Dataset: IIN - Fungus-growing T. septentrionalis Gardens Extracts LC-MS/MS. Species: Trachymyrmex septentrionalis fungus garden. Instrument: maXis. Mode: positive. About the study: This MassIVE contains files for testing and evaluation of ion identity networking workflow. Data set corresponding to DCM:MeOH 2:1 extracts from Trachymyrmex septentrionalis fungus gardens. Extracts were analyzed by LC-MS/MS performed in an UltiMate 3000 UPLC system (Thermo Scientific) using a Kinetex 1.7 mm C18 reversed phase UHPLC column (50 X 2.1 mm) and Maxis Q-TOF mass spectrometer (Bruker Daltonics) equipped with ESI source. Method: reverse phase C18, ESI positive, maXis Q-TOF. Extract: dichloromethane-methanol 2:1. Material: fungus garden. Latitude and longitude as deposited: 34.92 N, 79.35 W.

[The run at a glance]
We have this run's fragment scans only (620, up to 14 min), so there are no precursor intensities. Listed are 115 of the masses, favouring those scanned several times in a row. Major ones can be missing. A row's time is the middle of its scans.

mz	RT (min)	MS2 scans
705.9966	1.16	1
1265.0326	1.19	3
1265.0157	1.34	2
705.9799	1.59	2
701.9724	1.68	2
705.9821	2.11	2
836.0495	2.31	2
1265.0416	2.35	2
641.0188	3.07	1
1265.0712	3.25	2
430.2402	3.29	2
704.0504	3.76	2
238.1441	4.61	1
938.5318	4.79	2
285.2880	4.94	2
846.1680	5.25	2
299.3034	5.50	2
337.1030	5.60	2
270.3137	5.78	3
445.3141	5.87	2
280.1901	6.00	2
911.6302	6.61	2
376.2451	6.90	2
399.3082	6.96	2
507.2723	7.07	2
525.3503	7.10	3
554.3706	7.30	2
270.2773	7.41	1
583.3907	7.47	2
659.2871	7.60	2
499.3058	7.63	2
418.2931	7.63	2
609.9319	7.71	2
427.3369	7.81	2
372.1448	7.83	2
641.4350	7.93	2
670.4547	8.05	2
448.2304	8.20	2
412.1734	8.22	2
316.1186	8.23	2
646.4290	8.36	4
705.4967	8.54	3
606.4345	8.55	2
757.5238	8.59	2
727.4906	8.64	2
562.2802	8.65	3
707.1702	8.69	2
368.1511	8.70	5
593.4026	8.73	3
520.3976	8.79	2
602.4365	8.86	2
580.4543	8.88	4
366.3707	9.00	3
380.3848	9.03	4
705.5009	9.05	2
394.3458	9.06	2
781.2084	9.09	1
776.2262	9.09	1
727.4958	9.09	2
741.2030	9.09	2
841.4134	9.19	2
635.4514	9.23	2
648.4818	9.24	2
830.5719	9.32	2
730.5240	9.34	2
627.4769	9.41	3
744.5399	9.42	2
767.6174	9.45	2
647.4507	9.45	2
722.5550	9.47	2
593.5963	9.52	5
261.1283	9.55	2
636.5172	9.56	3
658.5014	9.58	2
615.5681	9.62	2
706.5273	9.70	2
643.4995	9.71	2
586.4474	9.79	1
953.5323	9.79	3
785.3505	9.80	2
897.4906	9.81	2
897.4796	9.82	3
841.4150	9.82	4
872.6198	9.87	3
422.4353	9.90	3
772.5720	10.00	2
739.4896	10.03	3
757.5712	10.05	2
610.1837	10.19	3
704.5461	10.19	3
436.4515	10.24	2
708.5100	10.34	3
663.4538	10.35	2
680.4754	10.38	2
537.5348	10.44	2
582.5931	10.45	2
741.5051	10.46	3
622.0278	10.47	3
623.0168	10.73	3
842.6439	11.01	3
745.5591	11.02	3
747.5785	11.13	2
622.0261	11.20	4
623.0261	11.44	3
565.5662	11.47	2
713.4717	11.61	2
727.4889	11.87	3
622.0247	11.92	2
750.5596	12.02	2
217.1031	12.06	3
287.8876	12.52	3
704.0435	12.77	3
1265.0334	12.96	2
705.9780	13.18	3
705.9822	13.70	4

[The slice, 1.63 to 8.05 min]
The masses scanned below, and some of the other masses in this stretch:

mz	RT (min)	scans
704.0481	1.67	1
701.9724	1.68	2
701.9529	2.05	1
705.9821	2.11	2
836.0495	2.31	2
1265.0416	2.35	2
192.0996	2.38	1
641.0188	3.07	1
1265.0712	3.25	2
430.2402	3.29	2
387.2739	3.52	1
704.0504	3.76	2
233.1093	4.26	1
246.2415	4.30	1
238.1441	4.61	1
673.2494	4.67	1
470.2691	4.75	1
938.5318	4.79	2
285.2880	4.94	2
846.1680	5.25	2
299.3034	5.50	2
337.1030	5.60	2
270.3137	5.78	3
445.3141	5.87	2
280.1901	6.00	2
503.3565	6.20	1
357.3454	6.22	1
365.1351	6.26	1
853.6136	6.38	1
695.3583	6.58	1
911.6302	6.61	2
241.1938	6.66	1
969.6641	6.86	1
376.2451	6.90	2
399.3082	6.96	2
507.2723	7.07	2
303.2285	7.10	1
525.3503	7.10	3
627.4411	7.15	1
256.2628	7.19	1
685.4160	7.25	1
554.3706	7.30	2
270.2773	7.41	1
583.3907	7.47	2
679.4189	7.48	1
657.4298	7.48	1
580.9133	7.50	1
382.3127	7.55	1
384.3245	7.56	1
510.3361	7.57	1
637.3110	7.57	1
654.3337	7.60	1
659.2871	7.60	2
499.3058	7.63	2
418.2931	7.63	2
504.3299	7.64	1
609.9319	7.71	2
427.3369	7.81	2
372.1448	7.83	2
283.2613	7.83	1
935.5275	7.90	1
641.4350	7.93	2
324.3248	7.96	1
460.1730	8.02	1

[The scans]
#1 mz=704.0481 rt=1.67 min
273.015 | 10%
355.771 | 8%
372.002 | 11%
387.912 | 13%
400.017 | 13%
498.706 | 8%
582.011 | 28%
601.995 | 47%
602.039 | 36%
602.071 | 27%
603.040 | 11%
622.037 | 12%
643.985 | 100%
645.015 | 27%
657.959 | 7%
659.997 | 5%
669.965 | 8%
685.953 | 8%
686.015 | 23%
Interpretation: Level 4: C18H20F3N3O23 | [M+H]+.
Peak assignments:
- 643.985: C16H13F3NO23+
- 645.015: C16H16F3N2O22+

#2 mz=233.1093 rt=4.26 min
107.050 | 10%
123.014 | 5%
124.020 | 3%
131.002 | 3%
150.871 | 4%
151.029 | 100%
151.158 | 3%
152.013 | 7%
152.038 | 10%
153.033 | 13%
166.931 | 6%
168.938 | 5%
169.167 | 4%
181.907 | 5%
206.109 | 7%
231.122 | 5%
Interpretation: Composition C13H17N2S+; not identified further. This scan alone may not settle the call. Some main peaks are unassigned, so the spectrum may be mixed.

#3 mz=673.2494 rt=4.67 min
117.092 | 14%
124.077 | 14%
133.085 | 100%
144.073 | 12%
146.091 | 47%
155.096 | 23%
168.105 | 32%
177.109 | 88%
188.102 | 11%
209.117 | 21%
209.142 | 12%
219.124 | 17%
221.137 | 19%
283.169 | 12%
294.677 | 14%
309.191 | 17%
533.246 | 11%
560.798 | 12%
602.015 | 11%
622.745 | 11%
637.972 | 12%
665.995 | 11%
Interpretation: Tentative composition C34H41O14+. This spectrum alone may not be enough to confirm it. Some main peaks are unassigned, so the spectrum may be mixed.

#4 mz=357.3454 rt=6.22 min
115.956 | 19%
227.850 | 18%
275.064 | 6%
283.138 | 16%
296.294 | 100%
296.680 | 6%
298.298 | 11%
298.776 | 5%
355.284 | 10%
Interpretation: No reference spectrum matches. Formula candidates: C21H45N2O2+, score 0.10.

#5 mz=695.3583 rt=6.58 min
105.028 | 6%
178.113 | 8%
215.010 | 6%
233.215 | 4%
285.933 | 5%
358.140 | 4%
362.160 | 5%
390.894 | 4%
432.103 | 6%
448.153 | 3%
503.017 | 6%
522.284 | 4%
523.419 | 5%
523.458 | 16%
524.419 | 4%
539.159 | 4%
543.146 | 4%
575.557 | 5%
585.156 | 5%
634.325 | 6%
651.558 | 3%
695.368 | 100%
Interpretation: Tentative composition C34H56NaO13+. This ion alone may not settle the call.

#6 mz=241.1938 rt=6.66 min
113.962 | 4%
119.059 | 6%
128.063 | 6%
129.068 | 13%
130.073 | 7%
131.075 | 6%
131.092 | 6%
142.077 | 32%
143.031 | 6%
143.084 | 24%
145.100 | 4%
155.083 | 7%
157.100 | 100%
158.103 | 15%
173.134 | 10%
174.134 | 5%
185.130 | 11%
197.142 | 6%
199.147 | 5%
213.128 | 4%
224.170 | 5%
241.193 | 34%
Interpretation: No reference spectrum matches. Formula candidates: C18H25+, score 0.64. Assuming C18H25+: assigned product ions: 199.147 C15H19+, 173.134 C13H17+, 157.100 C12H13+, 145.100 C11H13+.

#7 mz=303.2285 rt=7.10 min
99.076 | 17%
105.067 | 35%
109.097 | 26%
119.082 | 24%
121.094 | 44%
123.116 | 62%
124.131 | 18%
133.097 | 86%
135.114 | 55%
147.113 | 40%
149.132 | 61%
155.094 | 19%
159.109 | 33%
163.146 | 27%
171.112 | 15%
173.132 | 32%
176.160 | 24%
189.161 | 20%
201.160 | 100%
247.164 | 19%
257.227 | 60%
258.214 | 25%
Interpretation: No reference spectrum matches. Formula candidates: C15H31N2O4+, score 0.61. If right, neutral C15H30N2O4, [M+H]+. Assuming C15H31N2O4+: fragments: 247.164 C11H23N2O4+, 201.160 C10H21N2O2+, 173.132 C13H17+, 171.112 C8H15N2O2+, 149.132 C11H17+, 147.113 C6H15N2O2+, 135.114 C5H15N2O2+, 133.097 C5H13N2O2+, 123.116 C9H15+, 119.082 C4H11N2O2+. Losses from the precursor: C4H8 to 247.164.

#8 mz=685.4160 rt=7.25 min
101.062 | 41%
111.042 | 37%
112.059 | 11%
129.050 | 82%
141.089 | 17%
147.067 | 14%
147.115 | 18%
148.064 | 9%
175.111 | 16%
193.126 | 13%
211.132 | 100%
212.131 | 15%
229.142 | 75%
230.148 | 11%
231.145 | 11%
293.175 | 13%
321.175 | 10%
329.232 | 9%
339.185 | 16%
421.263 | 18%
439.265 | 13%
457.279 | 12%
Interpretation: Tentative composition C36H61O12+. This ion alone may not settle the call. Some main peaks are unassigned, so the spectrum may be mixed.

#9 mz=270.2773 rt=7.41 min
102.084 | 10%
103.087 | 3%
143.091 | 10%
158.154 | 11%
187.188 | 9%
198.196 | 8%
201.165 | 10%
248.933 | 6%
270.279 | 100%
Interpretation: Composition C17H36NO+; not identified further. This scan alone may not settle the call.

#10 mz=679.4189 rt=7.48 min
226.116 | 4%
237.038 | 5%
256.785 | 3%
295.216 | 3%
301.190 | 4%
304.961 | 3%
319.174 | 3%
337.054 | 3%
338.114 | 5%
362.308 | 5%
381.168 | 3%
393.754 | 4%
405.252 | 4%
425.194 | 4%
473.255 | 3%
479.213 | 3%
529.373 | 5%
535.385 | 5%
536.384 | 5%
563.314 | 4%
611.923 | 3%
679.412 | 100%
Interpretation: Tentative composition C39H60NaO8+. This ion alone may not settle the call.

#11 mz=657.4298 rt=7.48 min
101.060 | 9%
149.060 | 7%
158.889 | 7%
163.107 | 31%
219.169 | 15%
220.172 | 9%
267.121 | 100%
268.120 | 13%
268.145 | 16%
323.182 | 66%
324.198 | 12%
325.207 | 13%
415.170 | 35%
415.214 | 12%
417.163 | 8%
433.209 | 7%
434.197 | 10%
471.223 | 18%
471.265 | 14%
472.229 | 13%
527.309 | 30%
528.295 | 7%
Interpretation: Tentative composition C39H61O8+. This scan alone may not settle the call.

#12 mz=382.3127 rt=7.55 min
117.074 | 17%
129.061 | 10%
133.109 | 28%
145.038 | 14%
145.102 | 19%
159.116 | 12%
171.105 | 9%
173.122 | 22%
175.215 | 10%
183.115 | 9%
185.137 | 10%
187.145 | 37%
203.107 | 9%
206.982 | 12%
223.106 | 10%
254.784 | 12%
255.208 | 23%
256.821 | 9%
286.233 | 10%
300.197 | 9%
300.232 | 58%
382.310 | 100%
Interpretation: Composition C26H40NO+; not identified further. This scan alone may not settle the call.

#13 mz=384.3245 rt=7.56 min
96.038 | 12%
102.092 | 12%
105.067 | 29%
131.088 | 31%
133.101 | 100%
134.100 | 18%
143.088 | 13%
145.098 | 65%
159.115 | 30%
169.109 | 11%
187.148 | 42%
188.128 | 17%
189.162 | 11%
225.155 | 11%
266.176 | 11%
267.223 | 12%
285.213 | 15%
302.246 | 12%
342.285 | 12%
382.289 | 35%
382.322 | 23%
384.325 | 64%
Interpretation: Tentative composition C26H42NO+. Some main peaks are unassigned, so the spectrum may be mixed.

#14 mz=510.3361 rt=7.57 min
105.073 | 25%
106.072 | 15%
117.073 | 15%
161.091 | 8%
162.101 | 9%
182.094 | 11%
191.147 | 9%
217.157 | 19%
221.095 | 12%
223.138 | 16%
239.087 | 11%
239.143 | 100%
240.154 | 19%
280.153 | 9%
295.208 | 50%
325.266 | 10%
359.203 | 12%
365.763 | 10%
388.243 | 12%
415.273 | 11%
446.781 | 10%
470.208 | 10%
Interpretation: C35H44NO2+; most likely C35H40O2 as [M+NH4]+. No structure assigned. This scan alone may not settle the call.
Peak assignments:
- 221.095: C16H13O+
- 239.087: C19H11+
- 239.143: C17H19O+
- 295.208: C21H27O+
- 359.203: C25H27O2+

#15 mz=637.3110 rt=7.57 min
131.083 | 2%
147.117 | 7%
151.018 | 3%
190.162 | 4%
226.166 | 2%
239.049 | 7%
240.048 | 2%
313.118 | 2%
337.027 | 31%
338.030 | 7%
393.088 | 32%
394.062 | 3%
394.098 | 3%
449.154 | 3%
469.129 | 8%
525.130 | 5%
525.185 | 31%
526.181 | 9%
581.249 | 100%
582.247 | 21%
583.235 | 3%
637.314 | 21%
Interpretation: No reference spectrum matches. No formula scored well. Losses from the precursor: C4H8 to 581.249. Small ions: 147.117 C11H15+.

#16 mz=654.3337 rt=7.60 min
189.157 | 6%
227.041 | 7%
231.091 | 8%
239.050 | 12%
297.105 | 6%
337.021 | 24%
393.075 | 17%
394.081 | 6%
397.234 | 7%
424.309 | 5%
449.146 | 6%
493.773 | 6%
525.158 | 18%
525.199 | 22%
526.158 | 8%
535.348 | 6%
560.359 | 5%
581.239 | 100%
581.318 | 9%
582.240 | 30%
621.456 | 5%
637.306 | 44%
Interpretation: Tentative composition C33H54NO8P2+. This spectrum alone may not be enough to confirm it.
Ranked candidates for C33H50O8P2 [M+NH4]+:
- CC(C)(C)c1ccc(OP2(=O)OCC3(CO2)COP(=O)(Oc2ccc(C(C)(C)C)cc2C(C)(C)C)OC3)c(C(C)(C)C)c1 (0.25)
- other (0.75)
Peak assignments:
- 449.146: C19H31O8P2+
- 535.348: C31H53O3P2+
- 581.239: C29H43O8P2+
- 581.318: C31H51O6P2+
- 637.306: C33H51O8P2+

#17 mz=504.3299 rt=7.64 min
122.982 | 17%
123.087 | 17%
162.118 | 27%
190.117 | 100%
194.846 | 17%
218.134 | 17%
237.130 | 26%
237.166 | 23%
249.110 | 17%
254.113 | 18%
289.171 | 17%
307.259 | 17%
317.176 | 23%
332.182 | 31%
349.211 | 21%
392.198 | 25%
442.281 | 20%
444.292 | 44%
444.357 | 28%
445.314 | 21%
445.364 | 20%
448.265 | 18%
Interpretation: Composition C27H47NNaO6+; not identified further. This scan alone may not settle the call. Some main peaks are unassigned, so the spectrum may be mixed.

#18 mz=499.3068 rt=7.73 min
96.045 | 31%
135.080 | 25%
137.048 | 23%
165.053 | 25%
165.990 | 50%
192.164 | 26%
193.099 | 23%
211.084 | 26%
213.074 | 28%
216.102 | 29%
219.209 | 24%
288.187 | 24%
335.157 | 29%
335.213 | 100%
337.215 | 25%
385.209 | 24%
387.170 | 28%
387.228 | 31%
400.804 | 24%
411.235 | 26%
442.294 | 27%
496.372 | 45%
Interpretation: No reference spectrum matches. No formula scored well. Small ions: 96.045 C5H6NO+.

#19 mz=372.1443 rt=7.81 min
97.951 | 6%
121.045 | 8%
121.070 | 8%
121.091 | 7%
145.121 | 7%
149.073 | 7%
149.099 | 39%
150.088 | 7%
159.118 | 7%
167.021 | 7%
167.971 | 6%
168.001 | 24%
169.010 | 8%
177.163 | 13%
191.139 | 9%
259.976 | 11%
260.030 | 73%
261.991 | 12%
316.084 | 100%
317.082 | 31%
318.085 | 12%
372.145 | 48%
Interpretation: C21H26NOS2+; most likely C21H25NOS2 as [M+H]+. No structure assigned. Likely class: Benzothiazoles. This scan alone may not settle the call.
Ranked candidates for C21H25NOS2 [M+H]+:
- CC(C)(C)c1cc(Sc2nc3ccccc3s2)cc(C(C)(C)C)c1O (in silico) (0.08)
- CC(C)(C)c1cc(Sc2nc3ccccc3s2)c(O)c(C(C)(C)C)c1 (in silico) (0.04)
- other (0.88)
Peak assignments:
- 149.099: C7H17OS+
- 177.163: C13H21+
- 316.084: C17H18NOS2+
- 372.145: C21H26NOS2+ precursor

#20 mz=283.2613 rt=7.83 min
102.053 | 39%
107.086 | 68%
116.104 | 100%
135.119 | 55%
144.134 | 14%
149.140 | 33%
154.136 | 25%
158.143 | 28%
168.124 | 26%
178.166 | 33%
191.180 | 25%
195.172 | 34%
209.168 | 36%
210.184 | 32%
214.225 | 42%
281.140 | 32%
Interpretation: Composition C18H35O2+; not identified further. This scan alone may not settle the call. Some main peaks are unassigned, so the spectrum may be mixed.

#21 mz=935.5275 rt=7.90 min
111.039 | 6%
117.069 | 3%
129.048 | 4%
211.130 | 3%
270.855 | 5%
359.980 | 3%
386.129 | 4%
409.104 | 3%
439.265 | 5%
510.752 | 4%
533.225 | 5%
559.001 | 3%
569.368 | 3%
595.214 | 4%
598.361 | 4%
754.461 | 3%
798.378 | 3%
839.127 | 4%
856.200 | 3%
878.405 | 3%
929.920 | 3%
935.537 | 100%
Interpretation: Tentative composition C48H80NaO16+. This ion alone may not settle the call.

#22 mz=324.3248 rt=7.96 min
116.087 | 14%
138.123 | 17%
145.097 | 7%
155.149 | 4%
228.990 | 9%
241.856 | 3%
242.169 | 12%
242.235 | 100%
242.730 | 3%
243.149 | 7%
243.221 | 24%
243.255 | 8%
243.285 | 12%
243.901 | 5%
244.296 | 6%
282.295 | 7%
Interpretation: Composition C21H42NO+; not identified further. This scan alone may not settle the call. Some main peaks are unassigned, so the spectrum may be mixed.

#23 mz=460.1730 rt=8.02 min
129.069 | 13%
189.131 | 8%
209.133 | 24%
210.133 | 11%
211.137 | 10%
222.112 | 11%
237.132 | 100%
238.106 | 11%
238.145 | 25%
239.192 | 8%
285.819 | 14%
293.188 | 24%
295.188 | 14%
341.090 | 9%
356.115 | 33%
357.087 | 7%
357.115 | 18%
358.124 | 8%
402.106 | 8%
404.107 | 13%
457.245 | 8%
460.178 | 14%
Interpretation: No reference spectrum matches. Formula candidates: C20H31NO9P+, score 0.15.

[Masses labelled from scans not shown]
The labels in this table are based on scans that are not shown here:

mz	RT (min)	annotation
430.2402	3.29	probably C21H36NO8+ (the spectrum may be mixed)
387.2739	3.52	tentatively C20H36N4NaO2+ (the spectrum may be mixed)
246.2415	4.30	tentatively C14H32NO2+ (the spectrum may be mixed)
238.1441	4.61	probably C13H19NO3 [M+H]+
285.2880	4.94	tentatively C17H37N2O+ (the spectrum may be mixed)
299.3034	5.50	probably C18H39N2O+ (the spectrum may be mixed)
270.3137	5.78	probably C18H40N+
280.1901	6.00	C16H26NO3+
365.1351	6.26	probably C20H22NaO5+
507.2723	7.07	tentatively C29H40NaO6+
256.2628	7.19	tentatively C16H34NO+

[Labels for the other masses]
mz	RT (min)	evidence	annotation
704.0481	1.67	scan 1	probably C18H20F3N3O23 [M+H]+
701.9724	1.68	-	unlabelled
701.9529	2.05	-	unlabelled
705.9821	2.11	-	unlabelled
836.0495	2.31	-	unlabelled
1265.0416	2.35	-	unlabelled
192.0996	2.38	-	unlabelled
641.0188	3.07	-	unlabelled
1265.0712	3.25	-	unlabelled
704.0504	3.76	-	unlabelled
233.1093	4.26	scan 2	probably C13H17N2S+ (the spectrum may be mixed)
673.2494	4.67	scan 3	tentatively C34H41O14+ (the spectrum may be mixed)
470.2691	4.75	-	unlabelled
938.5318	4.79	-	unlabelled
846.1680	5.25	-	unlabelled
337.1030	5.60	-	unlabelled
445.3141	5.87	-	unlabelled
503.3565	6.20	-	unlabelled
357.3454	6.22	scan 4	unlabelled
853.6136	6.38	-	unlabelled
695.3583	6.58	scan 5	tentatively C34H56NaO13+
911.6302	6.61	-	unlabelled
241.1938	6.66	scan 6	unlabelled
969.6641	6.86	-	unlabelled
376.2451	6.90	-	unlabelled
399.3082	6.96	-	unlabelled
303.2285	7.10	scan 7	unlabelled
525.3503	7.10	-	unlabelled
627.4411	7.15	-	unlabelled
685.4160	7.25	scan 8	tentatively C36H61O12+ (the spectrum may be mixed)
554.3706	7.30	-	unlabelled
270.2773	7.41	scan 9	probably C17H36NO+
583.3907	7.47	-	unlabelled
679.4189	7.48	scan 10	tentatively C39H60NaO8+
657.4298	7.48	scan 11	tentatively C39H61O8+
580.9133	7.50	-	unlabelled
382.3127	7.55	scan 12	probably C26H40NO+
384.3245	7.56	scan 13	tentatively C26H42NO+ (the spectrum may be mixed)
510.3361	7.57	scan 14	probably C35H40O2 [M+NH4]+
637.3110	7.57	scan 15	unlabelled
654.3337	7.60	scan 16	tentatively C33H54NO8P2+
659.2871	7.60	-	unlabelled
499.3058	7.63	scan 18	unlabelled
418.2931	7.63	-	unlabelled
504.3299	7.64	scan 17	probably C27H47NNaO6+ (the spectrum may be mixed)
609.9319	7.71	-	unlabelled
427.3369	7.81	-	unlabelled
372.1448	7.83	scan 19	probably C21H25NOS2 [M+H]+
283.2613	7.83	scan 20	probably C18H35O2+ (the spectrum may be mixed)
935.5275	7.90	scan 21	tentatively C48H80NaO16+
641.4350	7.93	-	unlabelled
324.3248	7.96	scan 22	probably C21H42NO+ (the spectrum may be mixed)
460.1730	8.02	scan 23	unlabelled